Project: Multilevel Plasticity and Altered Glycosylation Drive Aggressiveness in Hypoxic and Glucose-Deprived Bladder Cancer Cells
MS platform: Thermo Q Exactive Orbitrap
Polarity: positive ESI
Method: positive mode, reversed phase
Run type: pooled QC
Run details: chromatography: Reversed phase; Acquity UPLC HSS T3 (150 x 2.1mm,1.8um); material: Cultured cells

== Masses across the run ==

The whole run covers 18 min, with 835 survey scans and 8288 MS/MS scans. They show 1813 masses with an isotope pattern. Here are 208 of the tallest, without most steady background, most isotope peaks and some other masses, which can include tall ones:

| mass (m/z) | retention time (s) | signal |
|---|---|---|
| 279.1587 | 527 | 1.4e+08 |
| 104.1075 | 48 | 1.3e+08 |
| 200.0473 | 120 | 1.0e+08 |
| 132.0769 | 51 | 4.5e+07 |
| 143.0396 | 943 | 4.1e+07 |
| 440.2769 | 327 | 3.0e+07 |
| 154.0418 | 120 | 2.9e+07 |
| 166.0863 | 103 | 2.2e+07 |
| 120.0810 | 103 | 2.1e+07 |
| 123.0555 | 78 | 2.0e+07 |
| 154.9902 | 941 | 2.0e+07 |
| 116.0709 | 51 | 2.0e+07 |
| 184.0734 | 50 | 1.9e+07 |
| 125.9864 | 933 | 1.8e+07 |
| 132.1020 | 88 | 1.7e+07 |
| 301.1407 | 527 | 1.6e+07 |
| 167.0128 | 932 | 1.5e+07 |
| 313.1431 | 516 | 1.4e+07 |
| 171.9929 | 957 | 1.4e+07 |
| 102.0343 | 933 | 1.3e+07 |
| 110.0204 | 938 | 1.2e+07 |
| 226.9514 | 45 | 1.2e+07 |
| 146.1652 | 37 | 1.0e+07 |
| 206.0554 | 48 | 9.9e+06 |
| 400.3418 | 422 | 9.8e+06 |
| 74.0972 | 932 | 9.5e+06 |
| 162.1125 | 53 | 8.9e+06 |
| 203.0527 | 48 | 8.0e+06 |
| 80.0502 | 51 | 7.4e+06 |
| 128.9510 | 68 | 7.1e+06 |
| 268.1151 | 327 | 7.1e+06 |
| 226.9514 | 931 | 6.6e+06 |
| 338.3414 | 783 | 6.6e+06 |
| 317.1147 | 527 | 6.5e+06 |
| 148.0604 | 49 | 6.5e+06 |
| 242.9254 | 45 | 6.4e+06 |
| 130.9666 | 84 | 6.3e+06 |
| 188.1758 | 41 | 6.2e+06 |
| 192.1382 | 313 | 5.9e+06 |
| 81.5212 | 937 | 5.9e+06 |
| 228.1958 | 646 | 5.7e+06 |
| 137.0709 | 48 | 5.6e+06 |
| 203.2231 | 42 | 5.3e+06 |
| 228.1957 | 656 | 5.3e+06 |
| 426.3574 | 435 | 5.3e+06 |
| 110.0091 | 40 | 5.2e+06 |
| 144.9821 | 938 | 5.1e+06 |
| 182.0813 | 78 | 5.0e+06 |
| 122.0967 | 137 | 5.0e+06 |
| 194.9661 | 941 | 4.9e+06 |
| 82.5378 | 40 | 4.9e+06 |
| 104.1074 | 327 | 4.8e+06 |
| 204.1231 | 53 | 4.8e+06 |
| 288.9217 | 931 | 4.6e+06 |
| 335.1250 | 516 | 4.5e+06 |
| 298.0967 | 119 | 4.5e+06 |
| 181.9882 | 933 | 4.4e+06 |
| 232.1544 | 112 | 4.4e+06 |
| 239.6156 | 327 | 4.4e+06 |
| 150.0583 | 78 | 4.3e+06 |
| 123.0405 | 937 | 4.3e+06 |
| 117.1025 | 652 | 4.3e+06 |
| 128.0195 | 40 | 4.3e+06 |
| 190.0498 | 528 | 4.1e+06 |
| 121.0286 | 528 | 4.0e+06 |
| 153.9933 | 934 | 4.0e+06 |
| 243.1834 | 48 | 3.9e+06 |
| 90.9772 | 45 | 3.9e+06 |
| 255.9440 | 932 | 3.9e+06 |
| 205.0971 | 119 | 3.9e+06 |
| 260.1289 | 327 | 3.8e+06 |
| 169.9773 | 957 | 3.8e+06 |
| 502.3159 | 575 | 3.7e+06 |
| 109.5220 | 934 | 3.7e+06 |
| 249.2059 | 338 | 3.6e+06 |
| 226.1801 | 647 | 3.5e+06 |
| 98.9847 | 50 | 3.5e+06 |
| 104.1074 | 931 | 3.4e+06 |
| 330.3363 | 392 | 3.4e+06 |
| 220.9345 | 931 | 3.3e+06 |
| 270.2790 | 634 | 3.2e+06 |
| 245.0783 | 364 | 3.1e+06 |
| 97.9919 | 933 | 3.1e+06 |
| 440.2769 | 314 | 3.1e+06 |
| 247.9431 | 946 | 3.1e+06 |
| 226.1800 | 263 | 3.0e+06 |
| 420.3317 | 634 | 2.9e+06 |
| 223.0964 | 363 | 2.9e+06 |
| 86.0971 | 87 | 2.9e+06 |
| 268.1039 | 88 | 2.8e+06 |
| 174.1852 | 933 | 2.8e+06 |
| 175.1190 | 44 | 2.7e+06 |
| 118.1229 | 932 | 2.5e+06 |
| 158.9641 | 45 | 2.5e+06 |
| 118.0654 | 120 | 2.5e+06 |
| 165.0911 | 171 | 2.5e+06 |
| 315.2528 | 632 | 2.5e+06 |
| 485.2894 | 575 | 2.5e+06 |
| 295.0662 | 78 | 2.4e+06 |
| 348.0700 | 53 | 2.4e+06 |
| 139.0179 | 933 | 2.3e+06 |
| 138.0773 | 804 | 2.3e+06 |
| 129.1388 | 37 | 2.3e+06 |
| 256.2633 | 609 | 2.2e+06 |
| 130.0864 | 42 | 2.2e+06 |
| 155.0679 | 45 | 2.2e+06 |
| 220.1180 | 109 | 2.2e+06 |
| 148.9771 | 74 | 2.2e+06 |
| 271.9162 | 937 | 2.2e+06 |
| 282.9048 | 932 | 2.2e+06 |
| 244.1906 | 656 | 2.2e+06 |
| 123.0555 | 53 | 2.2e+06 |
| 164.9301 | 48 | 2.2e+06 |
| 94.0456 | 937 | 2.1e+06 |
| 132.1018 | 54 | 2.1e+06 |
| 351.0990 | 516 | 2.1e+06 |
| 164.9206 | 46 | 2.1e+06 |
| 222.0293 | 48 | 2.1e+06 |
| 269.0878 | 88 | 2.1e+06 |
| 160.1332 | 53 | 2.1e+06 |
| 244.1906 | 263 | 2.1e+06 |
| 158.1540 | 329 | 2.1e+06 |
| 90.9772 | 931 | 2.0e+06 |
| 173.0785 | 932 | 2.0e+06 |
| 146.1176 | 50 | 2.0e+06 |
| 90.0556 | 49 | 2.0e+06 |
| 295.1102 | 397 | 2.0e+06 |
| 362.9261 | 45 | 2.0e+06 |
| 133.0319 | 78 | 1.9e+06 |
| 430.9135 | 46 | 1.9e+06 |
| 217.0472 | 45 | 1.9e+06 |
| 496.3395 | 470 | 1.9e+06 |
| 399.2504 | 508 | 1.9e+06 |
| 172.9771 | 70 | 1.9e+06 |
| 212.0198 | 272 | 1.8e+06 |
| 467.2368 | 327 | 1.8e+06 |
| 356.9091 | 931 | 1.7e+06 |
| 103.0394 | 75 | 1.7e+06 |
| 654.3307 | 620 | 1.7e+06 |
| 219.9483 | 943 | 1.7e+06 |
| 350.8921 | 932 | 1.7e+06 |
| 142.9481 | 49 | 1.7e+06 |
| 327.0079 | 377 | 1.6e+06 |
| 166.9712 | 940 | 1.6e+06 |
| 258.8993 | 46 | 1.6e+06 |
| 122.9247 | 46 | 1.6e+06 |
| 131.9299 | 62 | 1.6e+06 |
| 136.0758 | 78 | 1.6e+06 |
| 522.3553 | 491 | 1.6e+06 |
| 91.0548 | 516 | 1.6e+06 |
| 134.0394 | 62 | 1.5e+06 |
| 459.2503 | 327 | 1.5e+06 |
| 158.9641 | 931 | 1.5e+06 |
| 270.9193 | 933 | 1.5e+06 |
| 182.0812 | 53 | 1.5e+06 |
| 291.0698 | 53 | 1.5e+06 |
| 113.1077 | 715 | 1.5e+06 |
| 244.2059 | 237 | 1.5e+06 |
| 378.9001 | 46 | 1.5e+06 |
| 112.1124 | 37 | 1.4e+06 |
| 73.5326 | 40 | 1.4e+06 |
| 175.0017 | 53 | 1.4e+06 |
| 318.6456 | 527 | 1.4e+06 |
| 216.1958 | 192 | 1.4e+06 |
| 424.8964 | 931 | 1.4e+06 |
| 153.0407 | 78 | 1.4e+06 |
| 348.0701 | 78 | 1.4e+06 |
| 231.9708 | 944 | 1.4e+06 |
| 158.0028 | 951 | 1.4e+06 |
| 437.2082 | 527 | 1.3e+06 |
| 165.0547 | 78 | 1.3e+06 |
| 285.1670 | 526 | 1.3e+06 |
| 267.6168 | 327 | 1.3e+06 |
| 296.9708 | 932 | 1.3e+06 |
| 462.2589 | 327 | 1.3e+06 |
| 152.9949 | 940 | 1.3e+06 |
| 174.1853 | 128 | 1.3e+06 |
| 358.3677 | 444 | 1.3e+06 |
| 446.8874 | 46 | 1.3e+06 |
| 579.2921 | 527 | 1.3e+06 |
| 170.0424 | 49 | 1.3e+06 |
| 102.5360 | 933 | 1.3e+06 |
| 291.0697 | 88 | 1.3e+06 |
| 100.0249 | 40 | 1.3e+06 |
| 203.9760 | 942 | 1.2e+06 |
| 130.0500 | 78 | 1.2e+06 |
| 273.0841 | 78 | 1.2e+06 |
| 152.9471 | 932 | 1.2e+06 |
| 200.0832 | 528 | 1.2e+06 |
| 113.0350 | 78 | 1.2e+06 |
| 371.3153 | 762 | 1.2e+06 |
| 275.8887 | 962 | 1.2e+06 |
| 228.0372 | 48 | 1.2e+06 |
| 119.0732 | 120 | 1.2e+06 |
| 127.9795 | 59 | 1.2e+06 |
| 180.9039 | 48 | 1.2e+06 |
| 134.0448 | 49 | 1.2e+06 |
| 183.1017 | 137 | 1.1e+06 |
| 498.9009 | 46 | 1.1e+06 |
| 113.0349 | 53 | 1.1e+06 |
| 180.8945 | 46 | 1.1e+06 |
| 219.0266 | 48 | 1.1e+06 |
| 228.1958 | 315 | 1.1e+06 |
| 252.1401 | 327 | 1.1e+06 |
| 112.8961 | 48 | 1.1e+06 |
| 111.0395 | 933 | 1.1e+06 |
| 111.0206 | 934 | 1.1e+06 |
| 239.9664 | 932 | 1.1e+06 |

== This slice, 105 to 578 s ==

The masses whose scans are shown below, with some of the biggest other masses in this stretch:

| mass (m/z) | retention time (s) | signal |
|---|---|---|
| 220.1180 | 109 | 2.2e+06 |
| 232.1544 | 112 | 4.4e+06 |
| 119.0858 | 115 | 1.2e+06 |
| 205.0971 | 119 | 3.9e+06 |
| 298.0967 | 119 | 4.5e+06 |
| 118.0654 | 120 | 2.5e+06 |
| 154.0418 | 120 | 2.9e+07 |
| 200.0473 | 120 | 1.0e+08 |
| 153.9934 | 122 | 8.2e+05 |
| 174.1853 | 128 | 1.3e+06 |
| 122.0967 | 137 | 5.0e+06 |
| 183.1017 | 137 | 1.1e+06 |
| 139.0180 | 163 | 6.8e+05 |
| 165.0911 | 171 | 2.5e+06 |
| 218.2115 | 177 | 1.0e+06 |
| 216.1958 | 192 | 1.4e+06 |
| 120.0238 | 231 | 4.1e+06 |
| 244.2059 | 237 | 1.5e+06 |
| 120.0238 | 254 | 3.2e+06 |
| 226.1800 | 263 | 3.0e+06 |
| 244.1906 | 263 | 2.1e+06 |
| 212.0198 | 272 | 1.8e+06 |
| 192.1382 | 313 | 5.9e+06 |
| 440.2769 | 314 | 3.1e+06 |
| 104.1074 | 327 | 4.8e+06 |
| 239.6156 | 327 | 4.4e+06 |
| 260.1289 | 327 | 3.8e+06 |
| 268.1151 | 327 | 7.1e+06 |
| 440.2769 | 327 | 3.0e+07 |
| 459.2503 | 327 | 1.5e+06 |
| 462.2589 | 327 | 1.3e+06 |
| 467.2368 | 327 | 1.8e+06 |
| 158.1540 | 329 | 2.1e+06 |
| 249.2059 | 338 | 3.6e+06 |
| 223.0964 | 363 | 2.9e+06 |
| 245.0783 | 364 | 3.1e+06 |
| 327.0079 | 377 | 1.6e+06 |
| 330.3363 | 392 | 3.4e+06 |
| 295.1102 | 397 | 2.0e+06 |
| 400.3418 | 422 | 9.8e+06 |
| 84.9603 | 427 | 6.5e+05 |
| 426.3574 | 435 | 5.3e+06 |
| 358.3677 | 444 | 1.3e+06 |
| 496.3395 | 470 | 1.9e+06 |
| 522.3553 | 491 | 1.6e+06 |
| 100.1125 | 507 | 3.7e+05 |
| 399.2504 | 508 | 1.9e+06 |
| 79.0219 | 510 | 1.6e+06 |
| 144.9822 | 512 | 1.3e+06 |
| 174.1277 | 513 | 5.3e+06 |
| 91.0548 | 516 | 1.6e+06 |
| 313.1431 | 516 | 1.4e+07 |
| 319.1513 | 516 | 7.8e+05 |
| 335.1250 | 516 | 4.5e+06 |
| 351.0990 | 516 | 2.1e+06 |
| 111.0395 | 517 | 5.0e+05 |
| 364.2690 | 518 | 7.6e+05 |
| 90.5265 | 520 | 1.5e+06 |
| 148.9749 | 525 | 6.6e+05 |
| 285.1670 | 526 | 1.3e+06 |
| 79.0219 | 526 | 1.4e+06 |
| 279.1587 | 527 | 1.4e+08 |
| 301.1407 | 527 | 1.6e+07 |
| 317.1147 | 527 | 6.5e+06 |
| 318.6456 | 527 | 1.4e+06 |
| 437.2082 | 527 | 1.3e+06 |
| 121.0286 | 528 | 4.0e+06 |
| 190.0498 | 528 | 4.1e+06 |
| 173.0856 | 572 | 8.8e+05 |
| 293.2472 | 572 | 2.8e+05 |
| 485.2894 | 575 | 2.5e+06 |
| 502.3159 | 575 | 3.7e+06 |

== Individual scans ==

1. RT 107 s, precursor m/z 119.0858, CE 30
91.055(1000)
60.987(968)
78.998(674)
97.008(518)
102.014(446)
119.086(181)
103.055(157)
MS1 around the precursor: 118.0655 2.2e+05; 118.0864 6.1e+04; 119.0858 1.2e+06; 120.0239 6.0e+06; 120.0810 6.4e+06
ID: Precursor loses C2H4 to 91.055. Low-mass fragments fit 103.055 C8H7+, 91.055 C7H7+. Commonly read as 91.055 (benzyl or tropylium), though other structures fit. Formula: undetermined. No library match.

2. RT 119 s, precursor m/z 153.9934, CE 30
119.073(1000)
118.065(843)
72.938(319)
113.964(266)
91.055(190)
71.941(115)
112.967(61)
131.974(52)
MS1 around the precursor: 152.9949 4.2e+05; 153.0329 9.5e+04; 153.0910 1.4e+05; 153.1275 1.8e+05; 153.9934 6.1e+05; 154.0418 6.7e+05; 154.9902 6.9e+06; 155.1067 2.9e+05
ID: Likely inorganic or metal-containing ion. (p = 0.80) The spectrum may be mixed.

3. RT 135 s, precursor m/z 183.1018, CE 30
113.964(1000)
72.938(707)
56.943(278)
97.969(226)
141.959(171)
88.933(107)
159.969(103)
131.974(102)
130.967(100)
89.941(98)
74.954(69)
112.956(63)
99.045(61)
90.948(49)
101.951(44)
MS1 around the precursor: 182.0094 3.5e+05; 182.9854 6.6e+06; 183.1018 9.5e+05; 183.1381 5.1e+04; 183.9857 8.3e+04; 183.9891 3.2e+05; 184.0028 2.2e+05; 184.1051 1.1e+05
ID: Likely inorganic or metal-containing ion. (p = 0.80) The spectrum may be mixed.

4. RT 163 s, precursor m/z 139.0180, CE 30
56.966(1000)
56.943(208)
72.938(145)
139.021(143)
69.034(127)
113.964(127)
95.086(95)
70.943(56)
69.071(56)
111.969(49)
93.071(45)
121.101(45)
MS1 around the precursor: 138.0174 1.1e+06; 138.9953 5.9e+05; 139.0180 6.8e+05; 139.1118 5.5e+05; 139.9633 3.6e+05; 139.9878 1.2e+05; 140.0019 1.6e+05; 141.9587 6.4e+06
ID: Likely inorganic or metal-containing ion. A better scan would help confirm this. (p = 0.78) The spectrum may be mixed.

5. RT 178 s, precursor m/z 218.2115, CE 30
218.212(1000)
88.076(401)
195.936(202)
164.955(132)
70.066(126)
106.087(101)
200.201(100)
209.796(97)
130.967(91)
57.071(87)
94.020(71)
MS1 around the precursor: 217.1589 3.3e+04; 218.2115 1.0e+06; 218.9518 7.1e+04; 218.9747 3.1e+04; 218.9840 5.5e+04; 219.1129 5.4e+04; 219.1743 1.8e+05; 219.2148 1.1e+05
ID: The ion is C12H28NO2+. (p = 1.00).
Fragment ions:
  57.071 C4H9+
  70.066 C4H8N+
  88.076 C4H10NO+
  106.087 C4H12NO2+
  200.201 C12H26NO+ (H2O lost)
  218.212 C12H28NO2+ (precursor)

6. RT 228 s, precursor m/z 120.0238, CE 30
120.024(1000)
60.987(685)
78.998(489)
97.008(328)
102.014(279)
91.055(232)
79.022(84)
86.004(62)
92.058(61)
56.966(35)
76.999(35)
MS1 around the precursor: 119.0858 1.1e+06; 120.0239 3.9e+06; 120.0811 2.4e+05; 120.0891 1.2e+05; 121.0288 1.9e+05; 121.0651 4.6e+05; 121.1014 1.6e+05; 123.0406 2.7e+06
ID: Precursor loses H2O to 102.014. Formula: undetermined. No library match.

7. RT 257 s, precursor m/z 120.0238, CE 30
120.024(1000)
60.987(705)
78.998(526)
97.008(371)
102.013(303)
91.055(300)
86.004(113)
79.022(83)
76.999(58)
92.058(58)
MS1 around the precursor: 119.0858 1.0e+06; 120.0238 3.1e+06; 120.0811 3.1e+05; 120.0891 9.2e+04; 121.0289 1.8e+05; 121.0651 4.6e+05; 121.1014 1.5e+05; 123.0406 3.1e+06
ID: Precursor loses H2O to 102.013. Formula: undetermined. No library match.

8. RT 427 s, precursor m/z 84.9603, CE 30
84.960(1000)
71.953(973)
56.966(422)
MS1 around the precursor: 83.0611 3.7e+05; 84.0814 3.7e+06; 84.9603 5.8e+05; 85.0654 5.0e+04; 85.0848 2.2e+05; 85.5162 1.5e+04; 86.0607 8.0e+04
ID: Likely inorganic or metal-containing ion. A better scan would help confirm this. (p = 0.78)

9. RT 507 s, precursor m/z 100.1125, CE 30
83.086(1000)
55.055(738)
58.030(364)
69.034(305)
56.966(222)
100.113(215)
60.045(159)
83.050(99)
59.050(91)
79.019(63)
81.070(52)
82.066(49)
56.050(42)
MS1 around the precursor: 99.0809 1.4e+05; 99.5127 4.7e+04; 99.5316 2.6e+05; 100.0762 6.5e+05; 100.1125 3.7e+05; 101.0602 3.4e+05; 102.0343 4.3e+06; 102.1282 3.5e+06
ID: The ion is C6H14N+. (p = 0.98) Class: Organonitrogen compounds. A better scan would help confirm this. The spectrum may be mixed.
Fragment ions:
  55.055 C4H7+ (C2H7N lost)
  56.050 C3H6N+ (C3H8 lost)
  83.086 C6H11+ (NH3 lost)
  100.113 C6H14N+ (precursor)

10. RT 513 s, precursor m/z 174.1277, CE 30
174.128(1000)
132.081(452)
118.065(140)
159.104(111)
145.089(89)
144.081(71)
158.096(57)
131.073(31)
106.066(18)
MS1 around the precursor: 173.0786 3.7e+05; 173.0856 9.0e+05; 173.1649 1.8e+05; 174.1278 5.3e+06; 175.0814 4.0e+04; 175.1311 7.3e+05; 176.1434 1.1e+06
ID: [M+H]+ of C12H15N, probably 2,2,4-Trimethyl-1,2-dihydroquinoline, CC1=CC(C)(C)Nc2ccccc21. (p = 0.88). Class: Quinolines and derivatives.
Possible structures for C12H15N [M+H]+ (probability):
  2,2,4-Trimethyl-1,2-dihydroquinoline, CC1=CC(C)(C)Nc2ccccc21, p=88%
  other, p=12%
Fragment ions:
  106.066 C7H8N+ (C5H8 lost)
  118.065 C8H8N+ (C4H8 lost)
  132.081 C9H10N+ (C3H6 lost)
  144.081 C10H10N+ (C2H6 lost)
  145.089 C10H11N+•
  158.096 C11H12N+ (CH4 lost)
  159.104 C11H13N+•
  174.128 C12H16N+ (precursor)

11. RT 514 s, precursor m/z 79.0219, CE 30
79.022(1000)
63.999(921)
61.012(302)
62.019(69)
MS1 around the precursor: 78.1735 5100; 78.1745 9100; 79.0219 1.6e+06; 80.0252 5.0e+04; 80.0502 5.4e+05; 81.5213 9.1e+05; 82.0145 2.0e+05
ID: Ion formula probably C2H7OS+. (p = 0.90).
Possible structures for C2H6OS [M+H]+ (probability):
  Dimethyl sulfoxide, C[S+](C)[O-], p=41%
  2-Mercaptoethanol, OCCS, p=4%
  other, p=55%
Fragment ions:
  61.012 C2H5S+ (H2O lost)
  79.022 C2H7OS+ (precursor)

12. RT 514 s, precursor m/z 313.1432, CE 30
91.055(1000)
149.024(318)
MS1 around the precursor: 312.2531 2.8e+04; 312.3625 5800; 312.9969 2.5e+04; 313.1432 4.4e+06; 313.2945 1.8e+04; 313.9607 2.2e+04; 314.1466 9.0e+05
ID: [M+H]+ of C19H20O4; probably Benzyl butyl phthalate, CCCCOC(=O)c1ccccc1C(=O)OCc1ccccc1 or a near isomer. (p = 0.86). Class: Benzene and substituted derivatives.
Fragment ions:
  91.055 C7H7+
  149.024 C8H5O3+

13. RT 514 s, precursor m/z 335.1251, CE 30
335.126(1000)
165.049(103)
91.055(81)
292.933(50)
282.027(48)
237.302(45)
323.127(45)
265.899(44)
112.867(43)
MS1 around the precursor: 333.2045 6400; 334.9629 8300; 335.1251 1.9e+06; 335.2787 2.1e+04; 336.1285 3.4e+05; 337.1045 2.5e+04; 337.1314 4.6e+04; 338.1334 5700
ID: Appears at about the same time as scan 12, and together they fit one molecule, C19H20O4, as [M+H]+ there and [M+Na]+ here. So this ion is probably C19H20NaO4+.

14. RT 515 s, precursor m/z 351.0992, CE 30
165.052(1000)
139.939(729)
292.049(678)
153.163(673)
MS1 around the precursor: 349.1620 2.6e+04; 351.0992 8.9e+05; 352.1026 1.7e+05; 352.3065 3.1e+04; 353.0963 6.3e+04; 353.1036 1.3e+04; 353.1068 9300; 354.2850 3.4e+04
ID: Comes out with scan 12, and together they fit one molecule, C19H20O4, as [M+H]+ there and [M+K]+ here. So this ion is probably C19H20KO4+.

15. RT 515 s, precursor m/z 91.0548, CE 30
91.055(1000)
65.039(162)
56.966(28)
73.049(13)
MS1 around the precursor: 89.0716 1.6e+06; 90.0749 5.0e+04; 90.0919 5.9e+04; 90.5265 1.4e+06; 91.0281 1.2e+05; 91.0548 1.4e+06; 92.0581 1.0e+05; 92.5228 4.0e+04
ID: Appears at about the same time as scan 12, whose fragments include this mass, so it may be a piece formed before the scan. Without that clue: Ion formula probably C7H7+. (p = 0.70) The spectrum may be mixed.
Fragment ions:
  65.039 C5H5+ (C2H2 lost)
  91.055 C7H7+ (precursor)

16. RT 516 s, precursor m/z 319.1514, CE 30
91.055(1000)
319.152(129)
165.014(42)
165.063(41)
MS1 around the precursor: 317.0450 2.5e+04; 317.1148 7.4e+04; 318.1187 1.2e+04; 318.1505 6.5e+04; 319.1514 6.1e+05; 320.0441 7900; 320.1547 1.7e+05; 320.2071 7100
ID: Low-mass fragments fit 91.055 C7H7+. Commonly read as 91.055 (benzyl or tropylium), though other structures fit. Formula: undetermined. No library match.

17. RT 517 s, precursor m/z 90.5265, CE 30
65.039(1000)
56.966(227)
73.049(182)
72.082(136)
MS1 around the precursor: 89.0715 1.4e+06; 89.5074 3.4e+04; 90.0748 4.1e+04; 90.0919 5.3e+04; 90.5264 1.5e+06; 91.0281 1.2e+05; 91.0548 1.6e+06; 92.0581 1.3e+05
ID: Formula: undetermined. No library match. The spectrum may be mixed.

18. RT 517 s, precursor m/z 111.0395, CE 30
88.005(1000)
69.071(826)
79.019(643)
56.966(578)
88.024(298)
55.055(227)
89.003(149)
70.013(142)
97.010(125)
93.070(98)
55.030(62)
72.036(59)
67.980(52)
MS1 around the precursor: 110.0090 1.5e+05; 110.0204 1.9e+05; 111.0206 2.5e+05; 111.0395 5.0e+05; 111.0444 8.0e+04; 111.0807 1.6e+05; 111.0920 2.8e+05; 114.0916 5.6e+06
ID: Formula: undetermined. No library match. The spectrum may be mixed.

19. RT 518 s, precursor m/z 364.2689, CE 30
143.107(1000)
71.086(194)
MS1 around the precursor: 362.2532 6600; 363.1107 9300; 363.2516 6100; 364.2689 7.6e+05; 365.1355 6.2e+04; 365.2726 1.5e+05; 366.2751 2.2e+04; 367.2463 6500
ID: Ion C18H38NO6+, likely [M+NH4]+ of C18H34O6; structure open. (p = 0.88).
Possible structures for C18H34O6 [M+NH4]+ (probability):
  CCC(CC)C(=O)OCCOCCOCCOC(=O)C(CC)CC, p=10%
  CCC(C)(C)C(=O)OCCOCCOCCOC(=O)C(C)(C)CC, p=7%
  other, p=83%
Fragment ions:
  71.086 C5H11+
  143.107 C8H15O2+

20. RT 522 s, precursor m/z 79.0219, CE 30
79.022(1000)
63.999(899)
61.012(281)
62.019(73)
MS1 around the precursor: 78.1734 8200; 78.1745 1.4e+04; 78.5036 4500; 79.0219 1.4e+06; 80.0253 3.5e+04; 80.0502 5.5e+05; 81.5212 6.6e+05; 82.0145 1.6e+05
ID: Ion formula probably C2H7OS+. (p = 0.90).
Possible structures for C2H6OS [M+H]+ (probability):
  Dimethyl sulfoxide, C[S+](C)[O-], p=41%
  2-Mercaptoethanol, OCCS, p=4%
  other, p=55%
Fragment ions:
  61.012 C2H5S+ (H2O lost)
  79.022 C2H7OS+ (precursor)

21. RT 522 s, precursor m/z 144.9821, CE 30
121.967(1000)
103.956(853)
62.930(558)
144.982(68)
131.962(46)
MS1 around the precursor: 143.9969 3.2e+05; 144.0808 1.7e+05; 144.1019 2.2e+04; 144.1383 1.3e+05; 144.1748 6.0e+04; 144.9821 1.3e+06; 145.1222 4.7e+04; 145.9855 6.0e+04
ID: Likely inorganic or metal-containing ion. (p = 0.80)

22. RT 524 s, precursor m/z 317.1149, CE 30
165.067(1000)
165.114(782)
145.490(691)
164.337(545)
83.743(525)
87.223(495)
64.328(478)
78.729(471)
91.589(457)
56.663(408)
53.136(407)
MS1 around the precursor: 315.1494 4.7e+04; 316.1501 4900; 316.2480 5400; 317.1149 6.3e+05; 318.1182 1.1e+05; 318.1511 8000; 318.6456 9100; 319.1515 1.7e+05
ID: The ion is C16H22KO4+. This ion alone may not settle the call. Some main peaks are unassigned, so the spectrum may be mixed.

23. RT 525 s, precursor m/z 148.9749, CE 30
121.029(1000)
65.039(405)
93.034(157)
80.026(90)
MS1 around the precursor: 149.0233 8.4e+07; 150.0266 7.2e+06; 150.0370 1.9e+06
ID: Formula: undetermined. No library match. The spectrum may be mixed.

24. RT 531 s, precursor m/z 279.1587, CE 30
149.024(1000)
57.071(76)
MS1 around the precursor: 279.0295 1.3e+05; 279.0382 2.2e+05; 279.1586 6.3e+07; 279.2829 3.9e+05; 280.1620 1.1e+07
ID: Comes out with scan 22, and together they fit one molecule, C16H22O4, as [M+K]+ there and [M+H]+ here. Tentatively Dibutyl phthalate, CCCCOC(=O)c1ccccc1C(=O)OCCCC or a related isomer (C16H22O4, [M+H]+). (p = 0.68).
Fragment ions:
  57.071 C4H9+
  149.024 C8H5O3+

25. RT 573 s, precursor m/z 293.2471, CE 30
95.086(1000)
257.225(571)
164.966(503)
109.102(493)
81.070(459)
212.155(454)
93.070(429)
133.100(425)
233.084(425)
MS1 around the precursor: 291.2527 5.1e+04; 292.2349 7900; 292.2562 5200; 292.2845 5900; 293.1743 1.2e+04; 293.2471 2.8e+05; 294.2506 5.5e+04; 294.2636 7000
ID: Ion C19H33O2+, likely [M+H]+ of C19H32O2; structure open. (p = 0.70).
Possible structures for C19H32O2 [M+H]+ (probability):
  Androstane-3,17-diol, CC12CCC3C(CCC4CC(O)CCC43C)C1CCC2O, p=32%
  androstane-3-peroxol, CC12CCCC1C1CCC3CC(OO)CCC3(C)C1CC2, p=4%
  COC1CCC2C(CCC3C2CCC2(C)C(O)CCC32)C1, p=3%
  other, p=61%
Fragment ions:
  81.070 C6H9+
  93.070 C7H9+
  95.086 C7H11+
  109.102 C8H13+

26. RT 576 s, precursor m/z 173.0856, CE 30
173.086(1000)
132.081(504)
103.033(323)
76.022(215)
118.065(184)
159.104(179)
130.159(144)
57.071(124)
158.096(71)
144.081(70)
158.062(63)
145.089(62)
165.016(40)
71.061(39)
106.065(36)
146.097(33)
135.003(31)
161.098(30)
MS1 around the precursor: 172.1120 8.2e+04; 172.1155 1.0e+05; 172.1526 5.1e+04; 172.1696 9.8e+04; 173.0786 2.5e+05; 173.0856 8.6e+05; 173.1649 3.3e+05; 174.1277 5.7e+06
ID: Ion formula probably C6H13N4S+.

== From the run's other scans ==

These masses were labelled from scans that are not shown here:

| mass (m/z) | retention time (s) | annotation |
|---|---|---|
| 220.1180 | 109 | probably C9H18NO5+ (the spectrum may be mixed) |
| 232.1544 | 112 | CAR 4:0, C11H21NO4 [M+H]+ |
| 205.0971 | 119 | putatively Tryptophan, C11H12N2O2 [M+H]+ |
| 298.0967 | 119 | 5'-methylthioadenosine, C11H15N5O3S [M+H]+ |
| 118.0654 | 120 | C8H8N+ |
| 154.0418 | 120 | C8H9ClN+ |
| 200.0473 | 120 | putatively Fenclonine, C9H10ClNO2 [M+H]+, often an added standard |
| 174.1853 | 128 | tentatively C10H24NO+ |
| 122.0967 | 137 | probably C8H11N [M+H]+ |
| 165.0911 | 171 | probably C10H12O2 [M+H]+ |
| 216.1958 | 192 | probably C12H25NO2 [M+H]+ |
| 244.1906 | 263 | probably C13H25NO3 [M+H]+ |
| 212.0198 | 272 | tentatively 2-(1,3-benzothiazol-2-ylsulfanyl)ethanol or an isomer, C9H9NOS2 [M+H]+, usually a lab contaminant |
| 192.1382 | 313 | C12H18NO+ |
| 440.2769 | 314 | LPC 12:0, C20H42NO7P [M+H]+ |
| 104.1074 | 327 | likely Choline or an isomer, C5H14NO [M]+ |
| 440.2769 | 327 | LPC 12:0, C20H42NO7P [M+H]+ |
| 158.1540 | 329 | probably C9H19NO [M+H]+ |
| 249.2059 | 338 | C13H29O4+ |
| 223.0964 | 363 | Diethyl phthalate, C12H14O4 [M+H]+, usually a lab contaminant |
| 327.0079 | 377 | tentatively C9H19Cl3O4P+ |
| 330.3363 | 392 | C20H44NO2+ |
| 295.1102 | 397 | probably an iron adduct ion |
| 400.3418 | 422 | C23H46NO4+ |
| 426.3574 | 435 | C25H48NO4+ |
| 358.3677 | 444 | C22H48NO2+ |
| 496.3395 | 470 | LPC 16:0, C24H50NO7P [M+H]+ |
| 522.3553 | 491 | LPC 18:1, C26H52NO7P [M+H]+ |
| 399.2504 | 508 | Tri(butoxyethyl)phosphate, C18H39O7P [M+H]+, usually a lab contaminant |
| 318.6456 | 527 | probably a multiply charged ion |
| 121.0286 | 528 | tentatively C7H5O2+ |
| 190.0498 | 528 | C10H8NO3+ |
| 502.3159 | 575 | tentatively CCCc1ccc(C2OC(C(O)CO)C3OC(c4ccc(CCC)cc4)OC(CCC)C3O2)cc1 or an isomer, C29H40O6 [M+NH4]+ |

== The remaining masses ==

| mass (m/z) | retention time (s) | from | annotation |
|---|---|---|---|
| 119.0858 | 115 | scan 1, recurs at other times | not assigned (perhaps background, or a peak's tail) |
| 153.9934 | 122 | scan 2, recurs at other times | probably an inorganic or metal-containing ion (perhaps background, or a peak's tail) |
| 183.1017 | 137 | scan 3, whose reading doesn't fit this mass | not assigned |
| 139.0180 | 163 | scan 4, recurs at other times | probably an inorganic or metal-containing ion (perhaps background, or a peak's tail) |
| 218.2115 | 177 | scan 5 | C12H28NO2+ |
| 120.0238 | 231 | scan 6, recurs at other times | not assigned (perhaps background, or a peak's tail) |
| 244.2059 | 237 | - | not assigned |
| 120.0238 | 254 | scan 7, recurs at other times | not assigned (perhaps background, or a peak's tail) |
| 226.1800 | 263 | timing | probably [M+H-H2O]+ of the molecule that gives 244.1906 (C13H25NO3) |
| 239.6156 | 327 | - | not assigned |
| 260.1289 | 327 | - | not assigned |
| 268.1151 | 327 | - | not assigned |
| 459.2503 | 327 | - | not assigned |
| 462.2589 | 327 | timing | probably [M+Na]+ of the molecule that gives 440.2769 (LPC 12:0) |
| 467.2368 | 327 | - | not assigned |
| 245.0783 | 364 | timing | probably [M+Na]+ of the molecule that gives 223.0964 (Diethyl phthalate), usually a lab contaminant |
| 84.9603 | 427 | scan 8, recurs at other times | probably an inorganic or metal-containing ion (perhaps background, or a peak's tail) |
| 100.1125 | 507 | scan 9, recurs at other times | probably C6H14N+ (the spectrum may be mixed) (perhaps background, or a peak's tail) |
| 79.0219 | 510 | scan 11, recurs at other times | tentatively C2H7OS+ (perhaps background, or a peak's tail) |
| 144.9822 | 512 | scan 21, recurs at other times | probably an inorganic or metal-containing ion (perhaps background, or a peak's tail) |
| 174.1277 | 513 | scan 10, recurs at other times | likely 2,2,4-Trimethyl-1,2-dihydroquinoline, C12H15N [M+H]+, usually a lab contaminant (perhaps background, or a peak's tail) |
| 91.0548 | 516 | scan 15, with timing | C7H7+, probably an in-source fragment of the molecule that gives 313.1431 (likely Benzyl butyl phthalate or an isomer), usually a lab contaminant |
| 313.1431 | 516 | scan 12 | likely Benzyl butyl phthalate or an isomer, C19H20O4 [M+H]+, usually a lab contaminant |
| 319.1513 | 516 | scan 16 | not assigned |
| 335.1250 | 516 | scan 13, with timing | probably [M+Na]+ of the molecule that gives 313.1431 (likely Benzyl butyl phthalate or an isomer), usually a lab contaminant |
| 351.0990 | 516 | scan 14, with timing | probably [M+K]+ of the molecule that gives 313.1431 (likely Benzyl butyl phthalate or an isomer), usually a lab contaminant |
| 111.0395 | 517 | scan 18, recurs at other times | not assigned (perhaps background, or a peak's tail) |
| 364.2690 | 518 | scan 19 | probably C18H34O6 [M+NH4]+ |
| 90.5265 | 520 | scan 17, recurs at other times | not assigned (perhaps background, or a peak's tail) |
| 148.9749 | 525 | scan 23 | not assigned |
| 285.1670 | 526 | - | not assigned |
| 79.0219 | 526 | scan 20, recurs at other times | tentatively C2H7OS+ (perhaps background, or a peak's tail) |
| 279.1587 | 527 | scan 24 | tentatively Dibutyl phthalate or an isomer, C16H22O4 [M+H]+, usually a lab contaminant |
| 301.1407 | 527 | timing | probably [M+Na]+ of the molecule that gives 279.1587 (tentatively Dibutyl phthalate or an isomer), usually a lab contaminant |
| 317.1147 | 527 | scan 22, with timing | probably [M+K]+ of the molecule that gives 279.1587 (tentatively Dibutyl phthalate or an isomer), usually a lab contaminant |
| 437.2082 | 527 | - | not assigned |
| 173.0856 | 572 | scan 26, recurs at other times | tentatively C6H13N4S+ (perhaps background, or a peak's tail) |
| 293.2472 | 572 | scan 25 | probably C19H32O2 [M+H]+ |
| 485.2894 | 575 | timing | probably [M+H]+ of the molecule that gives 502.3159 (C29H40O6) |

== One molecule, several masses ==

- At 263 s, 2 masses probably come from one molecule, C13H25NO3: 244.1906 [M+H]+ and 226.1800 [M+H-H2O]+.
- At 327 s, 2 masses probably come from one molecule, LPC 12:0 (C20H42NO7P): 440.2769 [M+H]+ and 462.2589 [M+Na]+.
- At 363 s, 2 masses probably come from one molecule, Diethyl phthalate (C12H14O4), usually a lab contaminant: 223.0964 [M+H]+ and 245.0783 [M+Na]+.
- At 516 s, 4 masses probably come from one molecule, likely Benzyl butyl phthalate or an isomer (C19H20O4), usually a lab contaminant: 313.1431 [M+H]+, 335.1250 [M+Na]+, 351.0990 [M+K]+ and 91.0548 fragment.
- At 527 s, 3 masses probably come from one molecule, tentatively Dibutyl phthalate or an isomer (C16H22O4), usually a lab contaminant: 279.1587 [M+H]+, 301.1407 [M+Na]+ and 317.1147 [M+K]+.
- At 575 s, 2 masses probably come from one molecule, tentatively CCCc1ccc(C2OC(C(O)CO)C3OC(c4ccc(CCC)cc4)OC(CCC)C3O2)cc1 or an isomer (C29H40O6): 502.3159 [M+NH4]+ and 485.2894 [M+H]+.